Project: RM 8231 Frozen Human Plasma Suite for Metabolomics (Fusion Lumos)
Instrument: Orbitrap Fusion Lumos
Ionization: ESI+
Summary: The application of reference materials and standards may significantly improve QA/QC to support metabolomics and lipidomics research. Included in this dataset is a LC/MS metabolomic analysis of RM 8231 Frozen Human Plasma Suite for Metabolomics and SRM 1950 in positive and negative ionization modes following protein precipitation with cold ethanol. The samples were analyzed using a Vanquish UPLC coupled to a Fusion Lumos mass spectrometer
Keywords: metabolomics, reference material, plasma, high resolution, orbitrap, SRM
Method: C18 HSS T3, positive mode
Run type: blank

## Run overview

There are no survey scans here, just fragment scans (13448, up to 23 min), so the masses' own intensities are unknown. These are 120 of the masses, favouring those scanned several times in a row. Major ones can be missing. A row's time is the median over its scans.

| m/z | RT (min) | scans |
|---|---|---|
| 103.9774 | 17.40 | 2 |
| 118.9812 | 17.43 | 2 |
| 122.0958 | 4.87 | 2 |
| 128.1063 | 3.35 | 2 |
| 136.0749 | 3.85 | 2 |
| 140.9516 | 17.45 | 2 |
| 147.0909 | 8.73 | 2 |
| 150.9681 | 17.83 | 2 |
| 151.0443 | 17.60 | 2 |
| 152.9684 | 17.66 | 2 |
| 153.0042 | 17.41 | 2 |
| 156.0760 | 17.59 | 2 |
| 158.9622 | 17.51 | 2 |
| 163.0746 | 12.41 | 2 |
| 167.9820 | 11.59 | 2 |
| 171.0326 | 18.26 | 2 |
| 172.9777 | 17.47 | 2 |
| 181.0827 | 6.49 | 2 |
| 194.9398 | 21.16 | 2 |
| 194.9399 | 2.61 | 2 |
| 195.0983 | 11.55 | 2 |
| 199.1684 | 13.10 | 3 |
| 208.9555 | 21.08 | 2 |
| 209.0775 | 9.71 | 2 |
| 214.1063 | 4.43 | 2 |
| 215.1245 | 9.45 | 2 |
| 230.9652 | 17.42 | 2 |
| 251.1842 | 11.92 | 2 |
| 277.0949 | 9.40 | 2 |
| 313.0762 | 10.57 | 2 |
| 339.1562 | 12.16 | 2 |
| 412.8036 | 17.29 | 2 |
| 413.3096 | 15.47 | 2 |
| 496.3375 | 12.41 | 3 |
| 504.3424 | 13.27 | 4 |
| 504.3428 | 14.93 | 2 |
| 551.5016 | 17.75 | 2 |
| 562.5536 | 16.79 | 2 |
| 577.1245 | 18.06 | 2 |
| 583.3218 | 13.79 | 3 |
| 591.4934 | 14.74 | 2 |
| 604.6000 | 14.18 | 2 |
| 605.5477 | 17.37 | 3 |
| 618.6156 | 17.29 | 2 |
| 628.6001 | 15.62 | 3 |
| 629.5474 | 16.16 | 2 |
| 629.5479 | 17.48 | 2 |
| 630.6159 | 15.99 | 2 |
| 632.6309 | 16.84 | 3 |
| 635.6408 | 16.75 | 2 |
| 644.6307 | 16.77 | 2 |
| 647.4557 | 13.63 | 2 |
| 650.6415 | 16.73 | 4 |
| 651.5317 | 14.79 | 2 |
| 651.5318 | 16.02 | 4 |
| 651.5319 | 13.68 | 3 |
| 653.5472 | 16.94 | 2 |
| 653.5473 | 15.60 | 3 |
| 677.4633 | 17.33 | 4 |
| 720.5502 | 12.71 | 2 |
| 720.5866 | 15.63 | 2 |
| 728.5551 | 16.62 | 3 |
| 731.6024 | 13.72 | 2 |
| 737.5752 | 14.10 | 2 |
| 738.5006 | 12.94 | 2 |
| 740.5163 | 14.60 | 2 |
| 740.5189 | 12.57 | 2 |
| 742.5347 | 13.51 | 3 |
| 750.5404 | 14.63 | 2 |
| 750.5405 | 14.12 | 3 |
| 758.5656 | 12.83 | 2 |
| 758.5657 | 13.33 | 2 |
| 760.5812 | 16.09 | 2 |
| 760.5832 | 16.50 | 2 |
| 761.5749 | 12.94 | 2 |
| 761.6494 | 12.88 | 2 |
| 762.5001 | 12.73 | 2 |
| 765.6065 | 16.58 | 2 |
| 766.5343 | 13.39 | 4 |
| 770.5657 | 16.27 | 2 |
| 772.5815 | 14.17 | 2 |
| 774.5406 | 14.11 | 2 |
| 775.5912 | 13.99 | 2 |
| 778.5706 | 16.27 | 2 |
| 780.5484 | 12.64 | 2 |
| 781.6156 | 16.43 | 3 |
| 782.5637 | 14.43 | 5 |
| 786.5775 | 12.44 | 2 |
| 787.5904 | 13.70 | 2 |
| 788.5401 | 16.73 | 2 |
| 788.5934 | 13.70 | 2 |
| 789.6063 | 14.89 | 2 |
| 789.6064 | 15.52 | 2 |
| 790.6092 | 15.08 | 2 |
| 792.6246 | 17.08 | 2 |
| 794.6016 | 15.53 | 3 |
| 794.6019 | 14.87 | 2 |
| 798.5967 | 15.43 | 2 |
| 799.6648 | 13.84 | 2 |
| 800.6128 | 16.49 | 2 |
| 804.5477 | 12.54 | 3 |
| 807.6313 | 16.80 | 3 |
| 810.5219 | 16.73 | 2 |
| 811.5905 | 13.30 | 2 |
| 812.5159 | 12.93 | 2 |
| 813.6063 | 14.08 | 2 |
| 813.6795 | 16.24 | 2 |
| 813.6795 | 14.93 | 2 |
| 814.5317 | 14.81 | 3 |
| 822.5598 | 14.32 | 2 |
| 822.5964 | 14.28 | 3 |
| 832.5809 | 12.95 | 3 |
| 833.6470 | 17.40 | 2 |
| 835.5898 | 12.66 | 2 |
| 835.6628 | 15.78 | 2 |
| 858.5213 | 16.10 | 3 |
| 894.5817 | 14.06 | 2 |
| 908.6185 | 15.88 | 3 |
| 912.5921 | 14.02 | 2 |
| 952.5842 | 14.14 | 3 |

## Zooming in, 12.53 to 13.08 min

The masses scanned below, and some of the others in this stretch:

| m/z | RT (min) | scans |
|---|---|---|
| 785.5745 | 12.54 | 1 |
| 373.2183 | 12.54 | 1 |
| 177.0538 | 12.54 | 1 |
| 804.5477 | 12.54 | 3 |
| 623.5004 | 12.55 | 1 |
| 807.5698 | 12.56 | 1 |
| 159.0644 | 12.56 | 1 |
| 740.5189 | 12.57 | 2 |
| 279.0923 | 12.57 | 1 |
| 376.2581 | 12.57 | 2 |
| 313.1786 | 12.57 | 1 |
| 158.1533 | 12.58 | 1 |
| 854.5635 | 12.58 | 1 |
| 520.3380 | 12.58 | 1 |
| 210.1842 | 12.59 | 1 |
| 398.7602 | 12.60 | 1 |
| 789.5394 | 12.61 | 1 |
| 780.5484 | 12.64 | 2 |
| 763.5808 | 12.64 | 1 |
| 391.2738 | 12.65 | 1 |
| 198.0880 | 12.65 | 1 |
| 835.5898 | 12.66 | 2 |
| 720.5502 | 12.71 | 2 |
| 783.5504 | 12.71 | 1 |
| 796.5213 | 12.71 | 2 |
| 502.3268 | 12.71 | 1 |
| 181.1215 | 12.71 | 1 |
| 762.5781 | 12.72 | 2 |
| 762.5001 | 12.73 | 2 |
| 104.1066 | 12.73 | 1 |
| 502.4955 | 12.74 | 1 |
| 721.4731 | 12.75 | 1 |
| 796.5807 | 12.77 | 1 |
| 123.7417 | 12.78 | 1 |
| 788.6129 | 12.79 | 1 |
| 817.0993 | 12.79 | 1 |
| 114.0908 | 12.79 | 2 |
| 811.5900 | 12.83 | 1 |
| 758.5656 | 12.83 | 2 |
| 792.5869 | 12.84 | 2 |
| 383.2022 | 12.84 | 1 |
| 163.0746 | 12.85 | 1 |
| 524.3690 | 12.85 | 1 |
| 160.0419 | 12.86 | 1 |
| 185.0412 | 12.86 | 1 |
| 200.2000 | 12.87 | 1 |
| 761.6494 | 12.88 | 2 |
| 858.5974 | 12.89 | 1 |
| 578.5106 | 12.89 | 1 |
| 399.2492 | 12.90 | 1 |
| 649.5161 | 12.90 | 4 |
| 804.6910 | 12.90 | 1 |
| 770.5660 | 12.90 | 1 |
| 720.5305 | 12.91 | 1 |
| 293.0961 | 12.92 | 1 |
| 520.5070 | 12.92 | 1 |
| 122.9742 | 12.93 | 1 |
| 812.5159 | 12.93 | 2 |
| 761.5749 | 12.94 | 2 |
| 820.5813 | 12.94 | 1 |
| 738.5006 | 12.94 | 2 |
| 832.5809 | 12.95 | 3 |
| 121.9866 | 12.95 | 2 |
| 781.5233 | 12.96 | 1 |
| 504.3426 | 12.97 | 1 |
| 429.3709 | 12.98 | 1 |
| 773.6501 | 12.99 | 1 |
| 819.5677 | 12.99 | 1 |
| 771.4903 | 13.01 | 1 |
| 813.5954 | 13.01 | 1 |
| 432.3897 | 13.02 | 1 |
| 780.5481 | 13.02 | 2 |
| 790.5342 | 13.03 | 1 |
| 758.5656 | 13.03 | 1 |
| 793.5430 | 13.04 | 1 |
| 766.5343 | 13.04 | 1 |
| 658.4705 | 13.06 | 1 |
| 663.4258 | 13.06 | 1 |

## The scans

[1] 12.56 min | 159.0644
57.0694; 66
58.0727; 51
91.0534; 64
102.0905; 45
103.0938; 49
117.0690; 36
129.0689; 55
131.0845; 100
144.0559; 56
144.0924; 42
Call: Tentative composition C7H11O4+. Much of the strong signal is not assigned to this ion.

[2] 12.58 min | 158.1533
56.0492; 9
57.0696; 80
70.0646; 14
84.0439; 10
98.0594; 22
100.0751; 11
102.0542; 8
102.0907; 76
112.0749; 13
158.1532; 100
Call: Ion C9H20NO+, likely [M+H]+ of C9H19NO; structure open. Confidence 0.99.
Peaks: 56.0492 C3H6N+; 57.0696 C4H9+; 70.0646 C4H8N+ (C5H12O lost); 100.0751 C5H10NO+ (C4H10 lost); 102.0907 C5H12NO+ (C4H8 lost); 158.1532 precursor

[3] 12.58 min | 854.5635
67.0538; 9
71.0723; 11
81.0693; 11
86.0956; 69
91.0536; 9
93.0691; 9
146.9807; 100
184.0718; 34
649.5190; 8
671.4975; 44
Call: Ion C48H82NNaO8P+, likely [M+Na]+ of C48H82NO8P; structure open. Confidence 0.92. Class: Glycerophospholipids.
Peaks: 67.0538 C5H7+; 81.0693 C6H9+; 86.0956 C5H12N+; 91.0536 C7H7+; 93.0691 C7H9+; 146.9807 C2H5NaO4P+

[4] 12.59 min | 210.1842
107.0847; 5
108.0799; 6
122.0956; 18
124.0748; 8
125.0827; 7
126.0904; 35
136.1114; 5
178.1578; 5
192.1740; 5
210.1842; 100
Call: The ion is C13H24NO+. Confidence 0.99.
Peaks: 107.0847 C8H11+; 108.0799 C7H10N+; 122.0956 C8H12N+ (C5H12O lost); 124.0748 C7H10NO+ (C6H14 lost); 126.0904 C7H12NO+ (C6H12 lost); 136.1114 C9H14N+ (C4H10O lost); 178.1578 C12H20N+ (CH4O lost); 192.1740 C13H22N+ (H2O lost); 210.1842 precursor

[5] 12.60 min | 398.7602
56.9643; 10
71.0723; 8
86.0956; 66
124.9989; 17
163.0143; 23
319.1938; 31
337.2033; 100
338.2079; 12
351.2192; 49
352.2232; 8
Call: Fragments with one fitting formula: 86.0956 C5H12N+.

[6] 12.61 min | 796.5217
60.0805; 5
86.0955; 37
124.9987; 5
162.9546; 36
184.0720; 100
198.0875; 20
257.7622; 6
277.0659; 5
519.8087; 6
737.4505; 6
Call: A weak lead: PC 34:2, C42H80NO8P, [M+K]+. This ion alone may not settle the call. Confidence 0.53.
Peaks: 60.0805 C3H10N+; 86.0955 C5H12N+; 162.9546 C2H5KO4P+

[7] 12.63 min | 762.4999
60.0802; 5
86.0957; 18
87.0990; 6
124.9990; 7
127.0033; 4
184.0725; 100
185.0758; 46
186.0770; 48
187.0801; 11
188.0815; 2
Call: Tentative composition C41H74NNaO8P+. Confidence 0.78. Class: Glycerophospholipids.
Peaks: 60.0802 C3H10N+; 86.0957 C5H12N+

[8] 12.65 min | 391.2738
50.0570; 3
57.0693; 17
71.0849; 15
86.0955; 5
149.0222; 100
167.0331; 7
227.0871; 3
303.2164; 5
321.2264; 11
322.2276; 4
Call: Fragments with one fitting formula: 86.0955 C5H12N+, 71.0849 C5H11+, 57.0693 C4H9+.

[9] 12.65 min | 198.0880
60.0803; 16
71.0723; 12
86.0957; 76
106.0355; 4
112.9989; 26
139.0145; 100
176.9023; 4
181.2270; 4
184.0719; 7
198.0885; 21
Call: The ion is C6H17NO4P+. Confidence 1.00.
Peaks: 60.0803 C3H10N+; 86.0957 C5H12N+; 112.9989 CH6O4P+ (C5H11N lost); 139.0145 C3H8O4P+ (C3H9N lost); 184.0719 C5H15NO4P+ (CH2 lost); 198.0885 precursor

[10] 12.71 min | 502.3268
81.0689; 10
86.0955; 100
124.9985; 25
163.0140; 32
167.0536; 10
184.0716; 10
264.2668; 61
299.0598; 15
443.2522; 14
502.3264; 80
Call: Tentative composition C26H49NO6P+. This ion alone may not settle the call. Confidence 0.79.
Peaks: 81.0689 C6H9+; 86.0955 C5H12N+; 124.9985 C2H6O4P+; 163.0140 C5H8O4P+; 184.0716 C5H15NO4P+; 264.2668 C18H34N+; 443.2522 C23H40O6P+ (C3H9N lost); 502.3264 precursor

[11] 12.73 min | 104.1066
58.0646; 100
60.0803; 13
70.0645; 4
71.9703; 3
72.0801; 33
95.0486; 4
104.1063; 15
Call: Tentatively Choline, C[N+](C)(C)CCO or a related isomer (C5H14NO, [M]+). Confidence 0.60. Class: Organonitrogen compounds.
Peaks: 58.0646 C3H8N+ (C2H6O lost); 60.0803 C3H10N+ (C2H4O lost); 72.0801 C4H10N+ (CH4O lost); 104.1063 precursor
Candidates for C5H14NO [M]+, with the chance of each: Choline, C[N+](C)(C)CCO: 0.44; none of these: 0.56

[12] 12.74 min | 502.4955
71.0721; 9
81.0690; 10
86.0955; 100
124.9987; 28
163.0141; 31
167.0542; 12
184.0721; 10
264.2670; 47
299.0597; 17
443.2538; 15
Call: Ion C34H64NO+, likely [M+H-2H2O]+ of C34H67NO3; structure open. Confidence 0.76.
Peaks: 81.0690 C6H9+; 86.0955 C5H12N+; 264.2670 C18H34N+

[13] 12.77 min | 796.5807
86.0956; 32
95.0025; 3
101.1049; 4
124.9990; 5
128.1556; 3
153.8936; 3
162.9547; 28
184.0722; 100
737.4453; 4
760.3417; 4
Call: Tentative composition C45H83NO8P+. Confidence 0.88. Class: Glycerophospholipids.
Peaks: 86.0956 C5H12N+; 124.9990 C2H6O4P+; 184.0722 C5H15NO4P+

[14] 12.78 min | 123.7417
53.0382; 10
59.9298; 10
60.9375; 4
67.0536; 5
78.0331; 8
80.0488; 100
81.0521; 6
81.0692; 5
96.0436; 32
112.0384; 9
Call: No annotation.

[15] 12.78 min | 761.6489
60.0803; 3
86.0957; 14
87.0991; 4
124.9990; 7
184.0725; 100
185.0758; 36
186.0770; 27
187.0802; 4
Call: Lipid: SM 38:0;O2 (C43H89N2O6P, [M+H]+).
Peaks: 86.0957 C5H12N+; 124.9990 C2H6O4P+; 184.0725 C5H15NO4P+

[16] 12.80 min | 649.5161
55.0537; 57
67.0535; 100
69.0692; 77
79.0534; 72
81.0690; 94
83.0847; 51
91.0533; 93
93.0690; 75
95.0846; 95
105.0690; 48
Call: Ion C43H69O4+, likely [M+H-H2O]+ of C43H70O5; structure open. Confidence 0.85. Class: Glycerolipids.
Peaks: 55.0537 C4H7+; 67.0535 C5H7+; 69.0692 C5H9+; 79.0534 C6H7+; 81.0690 C6H9+; 83.0847 C6H11+; 91.0533 C7H7+; 93.0690 C7H9+; 95.0846 C7H11+; 105.0690 C8H9+

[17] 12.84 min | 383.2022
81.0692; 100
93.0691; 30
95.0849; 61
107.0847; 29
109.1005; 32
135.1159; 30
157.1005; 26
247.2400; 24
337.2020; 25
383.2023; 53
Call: Tentative composition C20H31O7+. Confidence 0.60.
Peaks: 81.0692 C6H9+; 93.0691 C7H9+; 95.0849 C7H11+; 107.0847 C8H11+; 109.1005 C8H13+; 135.1159 C10H15+; 157.1005 C12H13+; 383.2023 precursor

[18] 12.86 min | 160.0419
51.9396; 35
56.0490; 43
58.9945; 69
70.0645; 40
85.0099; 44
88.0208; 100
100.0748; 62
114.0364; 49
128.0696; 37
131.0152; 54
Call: The ion is C6H10NO2S+. Confidence 0.97.
Peaks: 56.0490 C3H6N+; 58.9945 C2H3S+; 70.0645 C4H8N+ (C2H2O2S lost); 85.0099 C4H5S+ (C2H5NO2 lost); 88.0208 C3H6NS+ (C3H4O2 lost); 100.0748 C5H10NO+ (COS lost); 114.0364 C5H8NS+ (CH2O2 lost); 128.0696 C6H10NO2+ (S lost); 131.0152 C5H7O2S+ (CH3N lost)

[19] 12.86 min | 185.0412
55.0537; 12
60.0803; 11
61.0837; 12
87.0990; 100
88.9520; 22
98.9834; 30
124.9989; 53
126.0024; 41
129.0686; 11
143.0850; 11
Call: Fragments with one fitting formula: 55.0537 C4H7+.

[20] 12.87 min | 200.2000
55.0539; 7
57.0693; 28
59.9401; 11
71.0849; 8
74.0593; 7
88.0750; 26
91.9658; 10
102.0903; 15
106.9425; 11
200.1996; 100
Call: Ion C12H26NO+, likely [M+H]+ of C12H25NO; structure open. Confidence 0.92.
Peaks: 55.0539 C4H7+; 57.0693 C4H9+; 71.0849 C5H11+; 74.0593 C3H8NO+; 88.0750 C4H10NO+; 102.0903 C5H12NO+ (C7H14 lost); 200.1996 precursor
Candidates for C12H25NO [M+H]+, with the chance of each: Dodecanamide, CCCCCCCCCCCC(N)=O: 0.36; none of these: 0.64

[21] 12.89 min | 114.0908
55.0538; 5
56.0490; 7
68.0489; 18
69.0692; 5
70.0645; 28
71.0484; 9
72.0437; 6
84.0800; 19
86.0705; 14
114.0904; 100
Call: Ion C6H12NO+, likely [M+H]+ of C6H11NO; structure open. Confidence 0.71.
Peaks: 55.0538 C4H7+ (C2H5NO lost); 56.0490 C3H6N+ (C3H6O lost); 68.0489 C4H6N+ (C2H6O lost); 69.0692 C5H9+ (CH3NO lost); 70.0645 C4H8N+ (C2H4O lost); 71.0484 C4H7O+ (C2H5N lost); 72.0437 C3H6NO+ (C3H6 lost); 84.0800 C5H10N+ (CH2O lost); 114.0904 precursor
Candidates for C6H11NO [M+H]+, with the chance of each: Caprolactam, OC1=NCCCCC1: 0.32; 2-imino-4-methylpentanal, CC(C)CC(=N)C=O: 0.05; 2-iminohexanal, CCCCC(=N)C=O: 0.05; none of these: 0.58

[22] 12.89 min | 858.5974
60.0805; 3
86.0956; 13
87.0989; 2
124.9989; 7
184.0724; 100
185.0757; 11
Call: Level 3: PC 42:8 | C50H84NO8P | [M+H]+.
Peaks: 86.0956 C5H12N+; 124.9989 C2H6O4P+; 184.0724 C5H15NO4P+

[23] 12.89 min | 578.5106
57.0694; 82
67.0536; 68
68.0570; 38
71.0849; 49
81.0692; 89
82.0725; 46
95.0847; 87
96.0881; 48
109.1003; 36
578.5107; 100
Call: Formula candidates: C36H68NO4+, score 0.18. Fragments with one fitting formula: 109.1003 C8H13+, 95.0847 C7H11+, 81.0692 C6H9+, 71.0849 C5H11+, 67.0536 C5H7+, 57.0694 C4H9+.

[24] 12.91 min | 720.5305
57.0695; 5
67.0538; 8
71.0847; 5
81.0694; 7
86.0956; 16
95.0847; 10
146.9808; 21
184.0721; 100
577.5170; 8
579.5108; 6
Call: Tentative composition C42H75NO6P+. Confidence 0.77.
Peaks: 57.0695 C4H9+; 67.0538 C5H7+; 71.0847 C5H11+; 81.0694 C6H9+; 86.0956 C5H12N+; 95.0847 C7H11+; 184.0721 C5H15NO4P+; 579.5108 C40H67O2+

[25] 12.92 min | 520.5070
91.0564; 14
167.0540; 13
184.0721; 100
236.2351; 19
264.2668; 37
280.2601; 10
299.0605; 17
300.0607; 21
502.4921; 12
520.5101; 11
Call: ceramide; Cer 34:1;O2; C34H67NO3; [M+H-H2O]+. Only the total of carbons and double bonds is known.
Peaks: 236.2351 C16H30N+; 264.2668 C18H34N+; 280.2601 C18H34NO+; 502.4921 C34H64NO+ (H2O lost); 520.5101 precursor

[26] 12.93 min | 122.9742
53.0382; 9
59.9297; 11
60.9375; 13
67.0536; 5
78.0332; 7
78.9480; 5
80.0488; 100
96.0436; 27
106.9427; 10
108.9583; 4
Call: Not annotated.

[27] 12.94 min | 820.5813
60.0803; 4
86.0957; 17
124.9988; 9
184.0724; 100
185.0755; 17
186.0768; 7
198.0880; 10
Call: Tentative composition C47H83NO8P+. Confidence 0.76.
Peaks: 60.0803 C3H10N+; 86.0957 C5H12N+; 124.9988 C2H6O4P+; 184.0724 C5H15NO4P+; 198.0880 C6H17NO4P+

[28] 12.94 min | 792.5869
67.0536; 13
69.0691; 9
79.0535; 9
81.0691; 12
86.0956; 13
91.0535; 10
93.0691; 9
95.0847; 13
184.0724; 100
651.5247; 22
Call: [M+H]+ of PC O-38:6, C46H82NO7P (rule-based lipid annotation). Sum composition; the individual chains are not resolved.
Peaks: 67.0536 C5H7+; 69.0691 C5H9+; 79.0535 C6H7+; 81.0691 C6H9+; 86.0956 C5H12N+; 91.0535 C7H7+; 93.0691 C7H9+; 95.0847 C7H11+; 184.0724 C5H15NO4P+; 651.5247 C36H76O7P+

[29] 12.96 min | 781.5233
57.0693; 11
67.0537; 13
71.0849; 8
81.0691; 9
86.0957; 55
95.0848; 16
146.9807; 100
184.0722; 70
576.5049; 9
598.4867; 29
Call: Fragments with one fitting formula: 95.0848 C7H11+, 86.0957 C5H12N+, 81.0691 C6H9+, 71.0849 C5H11+, 67.0537 C5H7+, 57.0693 C4H9+.

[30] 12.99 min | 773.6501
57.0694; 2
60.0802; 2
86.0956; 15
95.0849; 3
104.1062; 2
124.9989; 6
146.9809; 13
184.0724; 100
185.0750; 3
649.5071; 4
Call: Ion C44H90N2O6P+, likely [M+H]+ of C44H89N2O6P; structure open. Confidence 0.93. Class: Sphingolipids.
Peaks: 86.0956 C5H12N+; 124.9989 C2H6O4P+; 184.0724 C5H15NO4P+

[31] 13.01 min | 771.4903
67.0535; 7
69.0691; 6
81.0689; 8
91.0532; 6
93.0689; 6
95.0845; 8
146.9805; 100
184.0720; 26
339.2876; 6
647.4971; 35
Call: Tentative composition C43H73NaO8P+. This ion alone may not settle the call. Confidence 0.65.
Peaks: 67.0535 C5H7+; 69.0691 C5H9+; 81.0689 C6H9+; 91.0532 C7H7+; 93.0689 C7H9+; 95.0845 C7H11+; 146.9805 C2H5NaO4P+; 339.2876 C21H39O3+; 647.4971 C41H68NaO4+

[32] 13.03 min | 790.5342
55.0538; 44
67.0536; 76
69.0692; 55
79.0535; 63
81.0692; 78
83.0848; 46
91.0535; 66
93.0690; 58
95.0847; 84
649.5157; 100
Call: The ion is C45H77NO8P+. Confidence 0.97. Class: Glycerophospholipids.
Peaks: 55.0538 C4H7+; 67.0536 C5H7+; 69.0692 C5H9+; 79.0535 C6H7+; 81.0692 C6H9+; 83.0848 C6H11+; 91.0535 C7H7+; 93.0690 C7H9+; 95.0847 C7H11+; 649.5157 C43H69O4+

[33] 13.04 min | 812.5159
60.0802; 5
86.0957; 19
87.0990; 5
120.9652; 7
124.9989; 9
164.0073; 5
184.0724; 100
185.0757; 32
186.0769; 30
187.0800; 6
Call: Tentative composition C45H76NNaO8P+. This ion alone may not settle the call. Confidence 0.66.
Peaks: 60.0802 C3H10N+; 86.0957 C5H12N+; 164.0073 C2H8NNaO4P+

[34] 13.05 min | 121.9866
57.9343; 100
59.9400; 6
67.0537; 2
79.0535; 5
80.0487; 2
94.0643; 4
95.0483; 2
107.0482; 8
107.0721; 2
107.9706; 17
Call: No annotation.

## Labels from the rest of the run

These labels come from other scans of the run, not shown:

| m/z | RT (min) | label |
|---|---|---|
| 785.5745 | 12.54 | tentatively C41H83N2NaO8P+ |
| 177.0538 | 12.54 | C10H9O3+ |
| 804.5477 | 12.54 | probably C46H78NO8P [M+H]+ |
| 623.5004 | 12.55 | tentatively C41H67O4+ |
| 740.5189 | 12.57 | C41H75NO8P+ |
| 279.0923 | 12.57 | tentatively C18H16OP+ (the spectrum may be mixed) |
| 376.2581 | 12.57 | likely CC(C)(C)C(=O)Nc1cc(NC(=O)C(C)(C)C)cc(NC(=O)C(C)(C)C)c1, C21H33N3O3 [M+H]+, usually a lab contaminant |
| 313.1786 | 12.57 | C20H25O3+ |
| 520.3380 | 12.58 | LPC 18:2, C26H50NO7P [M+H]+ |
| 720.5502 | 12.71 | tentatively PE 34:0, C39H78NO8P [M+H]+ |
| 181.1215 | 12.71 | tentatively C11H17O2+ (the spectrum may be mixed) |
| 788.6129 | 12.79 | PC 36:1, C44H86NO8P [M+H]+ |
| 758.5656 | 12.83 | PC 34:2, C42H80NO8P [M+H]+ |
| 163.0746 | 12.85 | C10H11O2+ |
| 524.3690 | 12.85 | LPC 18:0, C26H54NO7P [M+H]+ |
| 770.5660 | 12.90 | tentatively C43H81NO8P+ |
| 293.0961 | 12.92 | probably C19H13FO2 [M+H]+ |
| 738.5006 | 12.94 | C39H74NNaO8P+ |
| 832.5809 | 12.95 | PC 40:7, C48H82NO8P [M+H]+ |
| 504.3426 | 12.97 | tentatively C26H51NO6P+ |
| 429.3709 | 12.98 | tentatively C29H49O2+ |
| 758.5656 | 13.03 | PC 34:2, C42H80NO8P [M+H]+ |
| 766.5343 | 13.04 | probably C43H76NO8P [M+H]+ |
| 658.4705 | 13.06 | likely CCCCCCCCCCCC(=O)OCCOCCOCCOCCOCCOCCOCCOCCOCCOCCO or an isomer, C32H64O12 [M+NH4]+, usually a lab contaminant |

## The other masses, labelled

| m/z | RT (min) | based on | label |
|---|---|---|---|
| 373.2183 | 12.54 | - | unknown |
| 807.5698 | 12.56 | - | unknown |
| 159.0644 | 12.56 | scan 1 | tentatively C7H11O4+ (the spectrum may be mixed) |
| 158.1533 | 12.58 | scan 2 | probably C9H19NO [M+H]+ |
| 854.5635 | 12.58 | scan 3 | probably C48H82NO8P [M+Na]+ |
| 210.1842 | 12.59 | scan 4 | C13H24NO+ |
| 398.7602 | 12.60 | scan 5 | unknown |
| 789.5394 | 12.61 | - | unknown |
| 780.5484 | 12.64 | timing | probably [M+Na]+ of the molecule that gives 796.5213 (tentatively PC 34:2) |
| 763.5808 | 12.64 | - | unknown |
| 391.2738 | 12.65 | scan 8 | unknown |
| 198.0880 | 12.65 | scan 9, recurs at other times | C6H17NO4P+ (perhaps background, or a peak's tail) |
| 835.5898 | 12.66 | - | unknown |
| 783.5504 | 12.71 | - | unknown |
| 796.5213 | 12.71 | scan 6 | tentatively PC 34:2, C42H80NO8P [M+K]+ |
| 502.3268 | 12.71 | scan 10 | tentatively C26H49NO6P+ |
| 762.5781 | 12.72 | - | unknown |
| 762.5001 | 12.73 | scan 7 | tentatively C41H74NNaO8P+ |
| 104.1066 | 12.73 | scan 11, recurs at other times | tentatively Choline or an isomer, C5H14NO [M]+ (perhaps background, or a peak's tail) |
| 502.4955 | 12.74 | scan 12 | probably C34H67NO3 [M+H-2H2O]+ |
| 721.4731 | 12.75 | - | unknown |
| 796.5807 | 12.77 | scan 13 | tentatively C45H83NO8P+ |
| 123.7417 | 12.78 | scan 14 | unknown |
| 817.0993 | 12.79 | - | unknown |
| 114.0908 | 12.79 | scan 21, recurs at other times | probably C6H11NO [M+H]+ (perhaps background, or a peak's tail) |
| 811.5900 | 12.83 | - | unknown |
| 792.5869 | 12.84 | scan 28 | PC O-38:6, C46H82NO7P [M+H]+ |
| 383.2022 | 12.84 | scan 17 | tentatively C20H31O7+ |
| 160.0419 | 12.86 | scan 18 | C6H10NO2S+ |
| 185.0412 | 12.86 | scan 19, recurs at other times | unknown (perhaps background, or a peak's tail) |
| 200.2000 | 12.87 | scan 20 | probably C12H25NO [M+H]+ |
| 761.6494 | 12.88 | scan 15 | SM 38:0;O2, C43H89N2O6P [M+H]+ |
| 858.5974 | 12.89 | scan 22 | PC 42:8, C50H84NO8P [M+H]+ |
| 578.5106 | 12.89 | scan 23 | unknown |
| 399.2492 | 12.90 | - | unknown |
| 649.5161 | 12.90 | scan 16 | probably C43H70O5 [M+H-H2O]+ |
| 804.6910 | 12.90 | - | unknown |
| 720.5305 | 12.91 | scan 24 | tentatively C42H75NO6P+ |
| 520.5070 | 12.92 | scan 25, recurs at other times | Cer 34:1;O2, C34H67NO3 [M+H-H2O]+ (perhaps background, or a peak's tail) |
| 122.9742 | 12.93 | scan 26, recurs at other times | unknown (perhaps background, or a peak's tail) |
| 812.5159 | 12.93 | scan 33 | tentatively C45H76NNaO8P+ |
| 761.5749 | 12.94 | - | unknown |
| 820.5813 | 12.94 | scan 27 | tentatively C47H83NO8P+ |
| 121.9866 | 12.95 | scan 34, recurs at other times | unknown (perhaps background, or a peak's tail) |
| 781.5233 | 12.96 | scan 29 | unknown |
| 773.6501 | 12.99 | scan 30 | probably C44H89N2O6P [M+H]+ |
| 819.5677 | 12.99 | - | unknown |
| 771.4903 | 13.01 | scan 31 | tentatively C43H73NaO8P+ |
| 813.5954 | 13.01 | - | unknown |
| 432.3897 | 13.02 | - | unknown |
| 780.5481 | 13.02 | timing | probably [M+Na]+ of the molecule that gives 758.5656 (PC 34:2) |
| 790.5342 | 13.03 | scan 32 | C45H77NO8P+ |
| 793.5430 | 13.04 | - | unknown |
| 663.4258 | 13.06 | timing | probably [M+Na]+ of the molecule that gives 658.4705 (C32H64O12), usually a lab contaminant |

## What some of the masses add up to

- At 12.71 min, 2 masses probably come from one molecule, tentatively PC 34:2 (C42H80NO8P): 796.5213 [M+K]+ and 780.5484 [M+Na]+.
- At 13.03 min, 2 masses probably come from one molecule, PC 34:2 (C42H80NO8P): 758.5656 [M+H]+ and 780.5481 [M+Na]+.
- At 13.06 min, 2 masses probably come from one molecule, likely CCCCCCCCCCCC(=O)OCCOCCOCCOCCOCCOCCOCCOCCOCCOCCO or an isomer (C32H64O12), usually a lab contaminant: 658.4705 [M+NH4]+ and 663.4258 [M+Na]+.